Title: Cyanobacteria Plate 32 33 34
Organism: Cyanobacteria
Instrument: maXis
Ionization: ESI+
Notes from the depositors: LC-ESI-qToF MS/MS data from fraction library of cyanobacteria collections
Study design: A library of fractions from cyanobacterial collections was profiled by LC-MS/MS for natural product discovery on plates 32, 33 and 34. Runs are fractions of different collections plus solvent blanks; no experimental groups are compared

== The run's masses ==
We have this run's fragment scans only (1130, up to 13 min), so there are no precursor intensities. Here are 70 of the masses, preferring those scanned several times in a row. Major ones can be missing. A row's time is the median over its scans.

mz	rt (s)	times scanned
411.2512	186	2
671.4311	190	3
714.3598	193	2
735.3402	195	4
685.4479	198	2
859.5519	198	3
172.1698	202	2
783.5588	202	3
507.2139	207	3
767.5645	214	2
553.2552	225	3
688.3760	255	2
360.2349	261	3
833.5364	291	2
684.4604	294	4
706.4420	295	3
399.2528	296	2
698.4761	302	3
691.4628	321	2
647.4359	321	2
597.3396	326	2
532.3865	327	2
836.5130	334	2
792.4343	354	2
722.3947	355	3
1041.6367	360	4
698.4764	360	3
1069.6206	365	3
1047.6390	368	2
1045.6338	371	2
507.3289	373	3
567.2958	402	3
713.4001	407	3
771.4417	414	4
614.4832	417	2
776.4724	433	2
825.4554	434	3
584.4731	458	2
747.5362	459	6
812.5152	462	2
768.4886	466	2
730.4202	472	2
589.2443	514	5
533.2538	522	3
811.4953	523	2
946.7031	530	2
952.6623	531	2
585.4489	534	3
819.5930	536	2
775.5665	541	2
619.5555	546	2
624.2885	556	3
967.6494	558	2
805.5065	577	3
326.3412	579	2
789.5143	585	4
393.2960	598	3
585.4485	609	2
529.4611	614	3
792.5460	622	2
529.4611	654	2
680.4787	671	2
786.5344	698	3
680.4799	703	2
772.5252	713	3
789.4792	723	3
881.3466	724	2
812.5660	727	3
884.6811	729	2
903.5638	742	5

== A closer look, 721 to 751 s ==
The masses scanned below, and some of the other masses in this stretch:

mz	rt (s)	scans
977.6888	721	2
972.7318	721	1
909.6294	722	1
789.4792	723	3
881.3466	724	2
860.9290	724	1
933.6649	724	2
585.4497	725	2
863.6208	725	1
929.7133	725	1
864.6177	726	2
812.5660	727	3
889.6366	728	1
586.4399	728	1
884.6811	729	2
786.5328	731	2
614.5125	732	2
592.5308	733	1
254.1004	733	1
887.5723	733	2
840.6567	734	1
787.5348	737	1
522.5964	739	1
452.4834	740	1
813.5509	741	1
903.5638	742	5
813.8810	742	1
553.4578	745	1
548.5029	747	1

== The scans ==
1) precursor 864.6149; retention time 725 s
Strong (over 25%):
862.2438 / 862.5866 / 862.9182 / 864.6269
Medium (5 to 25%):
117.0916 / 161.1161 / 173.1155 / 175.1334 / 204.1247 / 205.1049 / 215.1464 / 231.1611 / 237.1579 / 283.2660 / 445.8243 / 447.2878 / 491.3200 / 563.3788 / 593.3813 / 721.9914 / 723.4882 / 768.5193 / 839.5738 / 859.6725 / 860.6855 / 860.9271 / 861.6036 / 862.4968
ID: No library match. No formula scored well. Fragments with one fitting formula: 117.0916 C6H13O2+.

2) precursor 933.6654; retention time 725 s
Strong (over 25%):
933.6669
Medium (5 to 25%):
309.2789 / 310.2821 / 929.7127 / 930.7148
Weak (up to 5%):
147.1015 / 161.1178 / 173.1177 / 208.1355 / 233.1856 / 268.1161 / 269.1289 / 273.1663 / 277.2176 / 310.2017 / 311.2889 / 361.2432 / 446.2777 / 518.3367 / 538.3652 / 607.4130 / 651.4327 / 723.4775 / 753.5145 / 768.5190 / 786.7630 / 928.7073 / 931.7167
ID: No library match. No formula scored well. Fragments with one fitting formula: 173.1177 C9H17O3+, 161.1178 C8H17O3+.

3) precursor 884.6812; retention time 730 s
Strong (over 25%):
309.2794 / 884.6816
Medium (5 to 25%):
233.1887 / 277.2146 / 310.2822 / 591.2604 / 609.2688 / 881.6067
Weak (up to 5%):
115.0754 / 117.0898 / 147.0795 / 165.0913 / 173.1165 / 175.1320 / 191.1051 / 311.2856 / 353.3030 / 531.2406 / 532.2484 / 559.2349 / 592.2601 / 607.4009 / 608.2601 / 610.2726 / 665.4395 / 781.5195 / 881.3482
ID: Likely formula C50H90O11 ([M+NH4]+, ion C50H94NO11+). Estimated probability 0.75. Class: Benzene and substituted derivatives. This scan alone may not settle the call.
Possible structures for C50H90O11 [M+NH4]+ (probability):
  CCCCCCCCC=CCCCCCCCC(=O)OCCOCCOCCOCCOCCOCCOCCOCCOCCOc1ccc(CCCCCCCC)cc1 (in silico) 0.14
  none of these 0.86
Peaks:
  165.0913 C10H13O2+
  233.1887 C16H25O+
  277.2146 C18H29O2+
  309.2794 C20H37O2+
  884.6816 C50H94NO11+ (precursor)

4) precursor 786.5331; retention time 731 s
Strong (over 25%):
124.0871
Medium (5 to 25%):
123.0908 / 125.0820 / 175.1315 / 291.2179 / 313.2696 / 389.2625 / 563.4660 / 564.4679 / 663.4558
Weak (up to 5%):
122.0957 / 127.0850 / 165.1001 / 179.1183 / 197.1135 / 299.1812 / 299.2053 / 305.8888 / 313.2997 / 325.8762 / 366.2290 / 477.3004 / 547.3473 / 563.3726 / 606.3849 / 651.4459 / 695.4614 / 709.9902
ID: Ion formula probably C42H77NO10P+.
Peaks:
  291.2179 C15H31O5+
  366.2290 C20H32NO5+
  563.3726 C29H56O8P+
  563.4660 C35H63O5+
  663.4558 C35H68O9P+

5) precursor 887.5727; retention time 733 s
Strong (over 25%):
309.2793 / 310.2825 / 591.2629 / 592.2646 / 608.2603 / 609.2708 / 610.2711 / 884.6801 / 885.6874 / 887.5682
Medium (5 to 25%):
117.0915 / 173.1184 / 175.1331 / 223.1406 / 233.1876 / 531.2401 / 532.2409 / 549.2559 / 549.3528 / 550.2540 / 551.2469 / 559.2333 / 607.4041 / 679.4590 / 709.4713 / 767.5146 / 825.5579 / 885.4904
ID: Ion formula probably C55H75N4O6+. Estimated probability 0.58. Class: Tetrapyrroles and derivatives.
Possible structures for C55H74N4O6 [M+H]+ (probability):
  Bacteriochlorophyll B, CC=C1c2cc3[nH]c4c(c3C)C(=O)C(C(=O)OC)c4c3nc(cc4[nH]c(cc(n2)C1C)c(C(C)=O)c4C)C(C)C3CCC(=O)OCC=C(C)CCCC(C)CCCC(C)CCCC(C)C 0.21
  none of these 0.79
Peaks:
  117.0915 C6H13O2+
  175.1331 C9H19O3+
  223.1406 C7H19N4O4+
  233.1876 C14H23N3+•
  309.2793 C20H37O2+
  531.2401 C33H31N4O3+
  532.2409 C30H34N3O6+
  549.3528 C42H45+
  550.2540 C33H34N4O4+•
  559.2333 C34H31N4O4+
  591.2629 C35H35N4O5+
  608.2603 C35H36N4O6+•
  609.2708 C35H37N4O6+
  887.5682 C55H75N4O6+ (precursor)

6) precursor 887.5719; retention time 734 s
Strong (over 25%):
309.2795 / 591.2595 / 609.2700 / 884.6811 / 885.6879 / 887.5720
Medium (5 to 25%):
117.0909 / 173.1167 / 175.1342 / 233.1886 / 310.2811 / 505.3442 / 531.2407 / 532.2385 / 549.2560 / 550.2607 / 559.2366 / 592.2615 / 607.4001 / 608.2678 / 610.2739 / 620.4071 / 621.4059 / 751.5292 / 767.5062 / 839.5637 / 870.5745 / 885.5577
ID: Ion formula probably C55H75N4O6+. Estimated probability 0.58. Class: Tetrapyrroles and derivatives.
Possible structures for C55H74N4O6 [M+H]+ (probability):
  Bacteriochlorophyll B, CC=C1c2cc3[nH]c4c(c3C)C(=O)C(C(=O)OC)c4c3nc(cc4[nH]c(cc(n2)C1C)c(C(C)=O)c4C)C(C)C3CCC(=O)OCC=C(C)CCCC(C)CCCC(C)CCCC(C)C 0.32
  none of these 0.68
Peaks:
  117.0909 C6H13O2+
  173.1167 C9H17O3+
  309.2795 C20H37O2+
  531.2407 C33H31N4O3+
  532.2385 C34H32N2O4+•
  550.2607 C35H36NO5+
  559.2366 C34H31N4O4+
  591.2595 C35H35N4O5+
  609.2700 C35H37N4O6+
  887.5720 C55H75N4O6+ (precursor)

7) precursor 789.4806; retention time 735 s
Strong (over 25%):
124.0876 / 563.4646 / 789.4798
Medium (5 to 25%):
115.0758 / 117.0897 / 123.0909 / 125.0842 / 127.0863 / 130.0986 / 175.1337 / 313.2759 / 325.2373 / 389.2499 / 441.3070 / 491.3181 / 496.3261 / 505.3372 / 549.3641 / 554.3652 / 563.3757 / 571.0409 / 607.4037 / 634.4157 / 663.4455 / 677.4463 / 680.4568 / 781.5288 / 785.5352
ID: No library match. No formula scored well. Fragments with one fitting formula: 123.0909 C7H11N2+, 115.0758 C6H11O2+.

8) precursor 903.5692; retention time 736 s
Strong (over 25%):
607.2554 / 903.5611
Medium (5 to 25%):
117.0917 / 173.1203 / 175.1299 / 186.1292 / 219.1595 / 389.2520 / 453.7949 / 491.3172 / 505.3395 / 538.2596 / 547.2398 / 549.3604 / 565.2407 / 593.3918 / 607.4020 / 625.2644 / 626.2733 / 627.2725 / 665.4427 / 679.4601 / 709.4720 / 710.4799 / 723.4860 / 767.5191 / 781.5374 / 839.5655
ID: Ion formula probably C55H75N4O7+. This scan alone may not settle the call. Estimated probability 0.74.
Possible structures for C55H74N4O7 [M+H]+ (probability):
  C=Cc1c(C)c2cc3nc(c4c5nc(cc6[nH]c(cc1[nH]2)c(C)c6CC)C(C)=C5C(=O)OC4(O)C(=O)OC)C(CCC(=O)OCC=C(C)CCCC(C)CCCC(C)CCCC(C)C)C3C 0.14
  none of these 0.86
Peaks:
  117.0917 C6H13O2+
  173.1203 C12H15N+•
  538.2596 C34H36NO5+
  547.2398 C31H35N2O7+
  565.2407 C33H33N4O5+
  607.2554 C35H35N4O6+
  625.2644 C35H37N4O7+
  626.2733 C35H38N4O7+•
  710.4799 C46H64NO5+
  903.5611 C55H75N4O7+ (precursor)

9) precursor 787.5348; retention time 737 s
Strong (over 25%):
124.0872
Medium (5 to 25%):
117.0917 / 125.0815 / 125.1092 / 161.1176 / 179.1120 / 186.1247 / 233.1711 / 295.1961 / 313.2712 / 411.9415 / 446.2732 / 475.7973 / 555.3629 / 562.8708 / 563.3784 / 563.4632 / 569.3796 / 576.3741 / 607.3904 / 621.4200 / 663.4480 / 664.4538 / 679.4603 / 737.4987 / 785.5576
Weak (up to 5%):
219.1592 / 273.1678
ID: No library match. No formula scored well. Fragments with one fitting formula: 161.1176 C8H17O3+, 125.0815 C5H9N4+, 117.0917 C6H13O2+.

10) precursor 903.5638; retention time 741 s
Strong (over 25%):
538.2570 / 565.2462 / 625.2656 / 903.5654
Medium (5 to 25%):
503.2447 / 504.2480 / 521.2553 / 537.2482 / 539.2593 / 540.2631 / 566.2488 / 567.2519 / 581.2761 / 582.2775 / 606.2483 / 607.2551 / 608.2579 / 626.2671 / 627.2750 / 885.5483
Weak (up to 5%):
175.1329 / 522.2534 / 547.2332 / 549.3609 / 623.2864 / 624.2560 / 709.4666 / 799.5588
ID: Likely formula C55H74N4O7 ([M+H]+, ion C55H75N4O7+). Estimated probability 0.70.
Possible structures for C55H74N4O7 [M+H]+ (probability):
  C=Cc1c(C)c2cc3nc(c4c5nc(cc6[nH]c(cc1[nH]2)c(C)c6CC)C(C)=C5C(=O)OC4(O)C(=O)OC)C(CCC(=O)OCC=C(C)CCCC(C)CCCC(C)CCCC(C)C)C3C 0.52
  none of these 0.48
Peaks:
  175.1329 C9H19O3+
  537.2482 C32H33N4O4+
  547.2332 C33H31N4O4+
  565.2462 C33H33N4O5+
  581.2761 C34H37N4O5+
  606.2483 C37H36NO7+
  607.2551 C35H35N4O6+
  623.2864 C36H39N4O6+
  625.2656 C35H37N4O7+
  709.4666 C44H61N4O4+
  885.5483 C55H73N4O6+
  903.5654 C55H75N4O7+ (precursor)

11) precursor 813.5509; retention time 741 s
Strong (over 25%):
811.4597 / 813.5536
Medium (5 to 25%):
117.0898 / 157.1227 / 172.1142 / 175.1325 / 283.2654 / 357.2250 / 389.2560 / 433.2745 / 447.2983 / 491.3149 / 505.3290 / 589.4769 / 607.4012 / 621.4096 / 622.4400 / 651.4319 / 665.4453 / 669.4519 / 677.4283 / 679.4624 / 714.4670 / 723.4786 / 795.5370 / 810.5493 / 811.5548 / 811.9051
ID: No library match. No formula scored well. Losses from the precursor: H2O to 795.5370. Fragments with one fitting formula: 157.1227 C9H17O2+.

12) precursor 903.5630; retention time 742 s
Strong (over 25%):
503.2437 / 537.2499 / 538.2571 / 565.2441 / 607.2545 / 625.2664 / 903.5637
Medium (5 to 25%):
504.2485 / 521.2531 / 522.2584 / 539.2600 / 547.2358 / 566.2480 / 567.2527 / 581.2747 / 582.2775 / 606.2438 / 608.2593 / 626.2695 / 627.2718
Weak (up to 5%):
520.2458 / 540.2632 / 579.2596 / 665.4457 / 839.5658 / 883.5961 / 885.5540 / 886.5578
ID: Ion formula probably C55H75N4O7+. This scan alone may not settle the call. Estimated probability 0.70.
Possible structures for C55H74N4O7 [M+H]+ (probability):
  C=Cc1c(C)c2cc3nc(c4c5nc(cc6[nH]c(cc1[nH]2)c(C)c6CC)C(C)=C5C(=O)OC4(O)C(=O)OC)C(CCC(=O)OCC=C(C)CCCC(C)CCCC(C)CCCC(C)C)C3C 0.14
  none of these 0.86
Peaks:
  522.2584 C29H36N3O6+
  537.2499 C32H33N4O4+
  547.2358 C33H31N4O4+
  565.2441 C33H33N4O5+
  579.2596 C34H35N4O5+
  581.2747 C34H37N4O5+
  606.2438 C35H34N4O6+•
  607.2545 C35H35N4O6+
  625.2664 C35H37N4O7+
  885.5540 C55H73N4O6+
  903.5637 C55H75N4O7+ (precursor)

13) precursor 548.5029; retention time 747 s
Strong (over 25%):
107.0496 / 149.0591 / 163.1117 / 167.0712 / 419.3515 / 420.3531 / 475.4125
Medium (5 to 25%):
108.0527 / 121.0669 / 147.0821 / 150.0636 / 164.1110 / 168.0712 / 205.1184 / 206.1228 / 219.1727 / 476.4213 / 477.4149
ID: [M+NH4]+ of C35H62O3; probably Irganox 1076, CCCCCCCCCCCCCCCCCCOC(=O)CCc1cc(C(C)(C)C)c(O)c(C(C)(C)C)c1 or a near isomer. Estimated probability 0.71.
Peaks:
  107.0496 C7H7O+
  149.0591 C9H9O2+
  163.1117 C11H15O+
  167.0712 C9H11O3+
  219.1727 C15H23O+
  419.3515 C27H47O3+
  475.4125 C31H55O3+
  476.4213 C31H56O3+•

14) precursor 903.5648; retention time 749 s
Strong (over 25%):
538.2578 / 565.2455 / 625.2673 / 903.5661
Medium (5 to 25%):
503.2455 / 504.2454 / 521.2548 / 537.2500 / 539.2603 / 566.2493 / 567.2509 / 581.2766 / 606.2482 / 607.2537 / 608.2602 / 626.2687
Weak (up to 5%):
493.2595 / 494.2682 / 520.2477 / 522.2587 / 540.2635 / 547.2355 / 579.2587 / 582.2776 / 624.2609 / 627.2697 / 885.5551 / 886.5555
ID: Likely formula C55H74N4O7 ([M+H]+, ion C55H75N4O7+). Estimated probability 0.72. Class: Tetrapyrroles and derivatives.
Possible structures for C55H74N4O7 [M+H]+ (probability):
  C=Cc1c(C)c2cc3nc(c4c5nc(cc6[nH]c(cc1[nH]2)c(C)c6CC)C(C)=C5C(=O)OC4(O)C(=O)OC)C(CCC(=O)OCC=C(C)CCCC(C)CCCC(C)CCCC(C)C)C3C 0.53
  none of these 0.47
Peaks:
  494.2682 C33H36NO3+
  537.2500 C32H33N4O4+
  547.2355 C33H31N4O4+
  565.2455 C33H33N4O5+
  581.2766 C34H37N4O5+
  606.2482 C37H36NO7+
  607.2537 C35H35N4O6+
  608.2602 C37H38NO7+
  625.2673 C35H37N4O7+
  885.5551 C55H73N4O6+
  903.5661 C55H75N4O7+ (precursor)

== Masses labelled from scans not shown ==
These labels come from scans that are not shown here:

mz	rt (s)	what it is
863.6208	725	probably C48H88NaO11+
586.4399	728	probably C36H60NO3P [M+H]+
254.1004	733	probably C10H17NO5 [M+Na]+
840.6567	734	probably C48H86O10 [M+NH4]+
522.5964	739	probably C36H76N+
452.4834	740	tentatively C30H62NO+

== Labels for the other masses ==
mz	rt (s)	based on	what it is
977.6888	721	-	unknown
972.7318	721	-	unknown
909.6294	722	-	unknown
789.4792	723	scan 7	unknown
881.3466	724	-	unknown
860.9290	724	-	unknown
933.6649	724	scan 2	unknown
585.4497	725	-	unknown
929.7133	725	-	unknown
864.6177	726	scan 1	unknown
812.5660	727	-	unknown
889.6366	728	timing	probably [M+Na]+ of the molecule that gives 884.6811 (C50H90O11)
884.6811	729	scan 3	probably C50H90O11 [M+NH4]+
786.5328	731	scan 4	tentatively C42H77NO10P+
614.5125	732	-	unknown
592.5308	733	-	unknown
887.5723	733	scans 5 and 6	tentatively C55H75N4O6+
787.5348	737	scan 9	unknown
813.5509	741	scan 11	unknown
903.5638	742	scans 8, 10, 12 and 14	probably C55H74N4O7 [M+H]+
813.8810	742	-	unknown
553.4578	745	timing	probably [M+Na]+ of the molecule that gives 548.5029 (likely Irganox 1076 or an isomer), usually a lab contaminant
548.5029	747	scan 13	likely Irganox 1076 or an isomer, C35H62O3 [M+NH4]+, usually a lab contaminant

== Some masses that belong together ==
- At 729 s, 2 masses probably come from one molecule, C50H90O11: 884.6811 [M+NH4]+ and 889.6366 [M+Na]+.
- At 747 s, 2 masses probably come from one molecule, likely Irganox 1076 or an isomer (C35H62O3), usually a lab contaminant: 548.5029 [M+NH4]+ and 553.4578 [M+Na]+.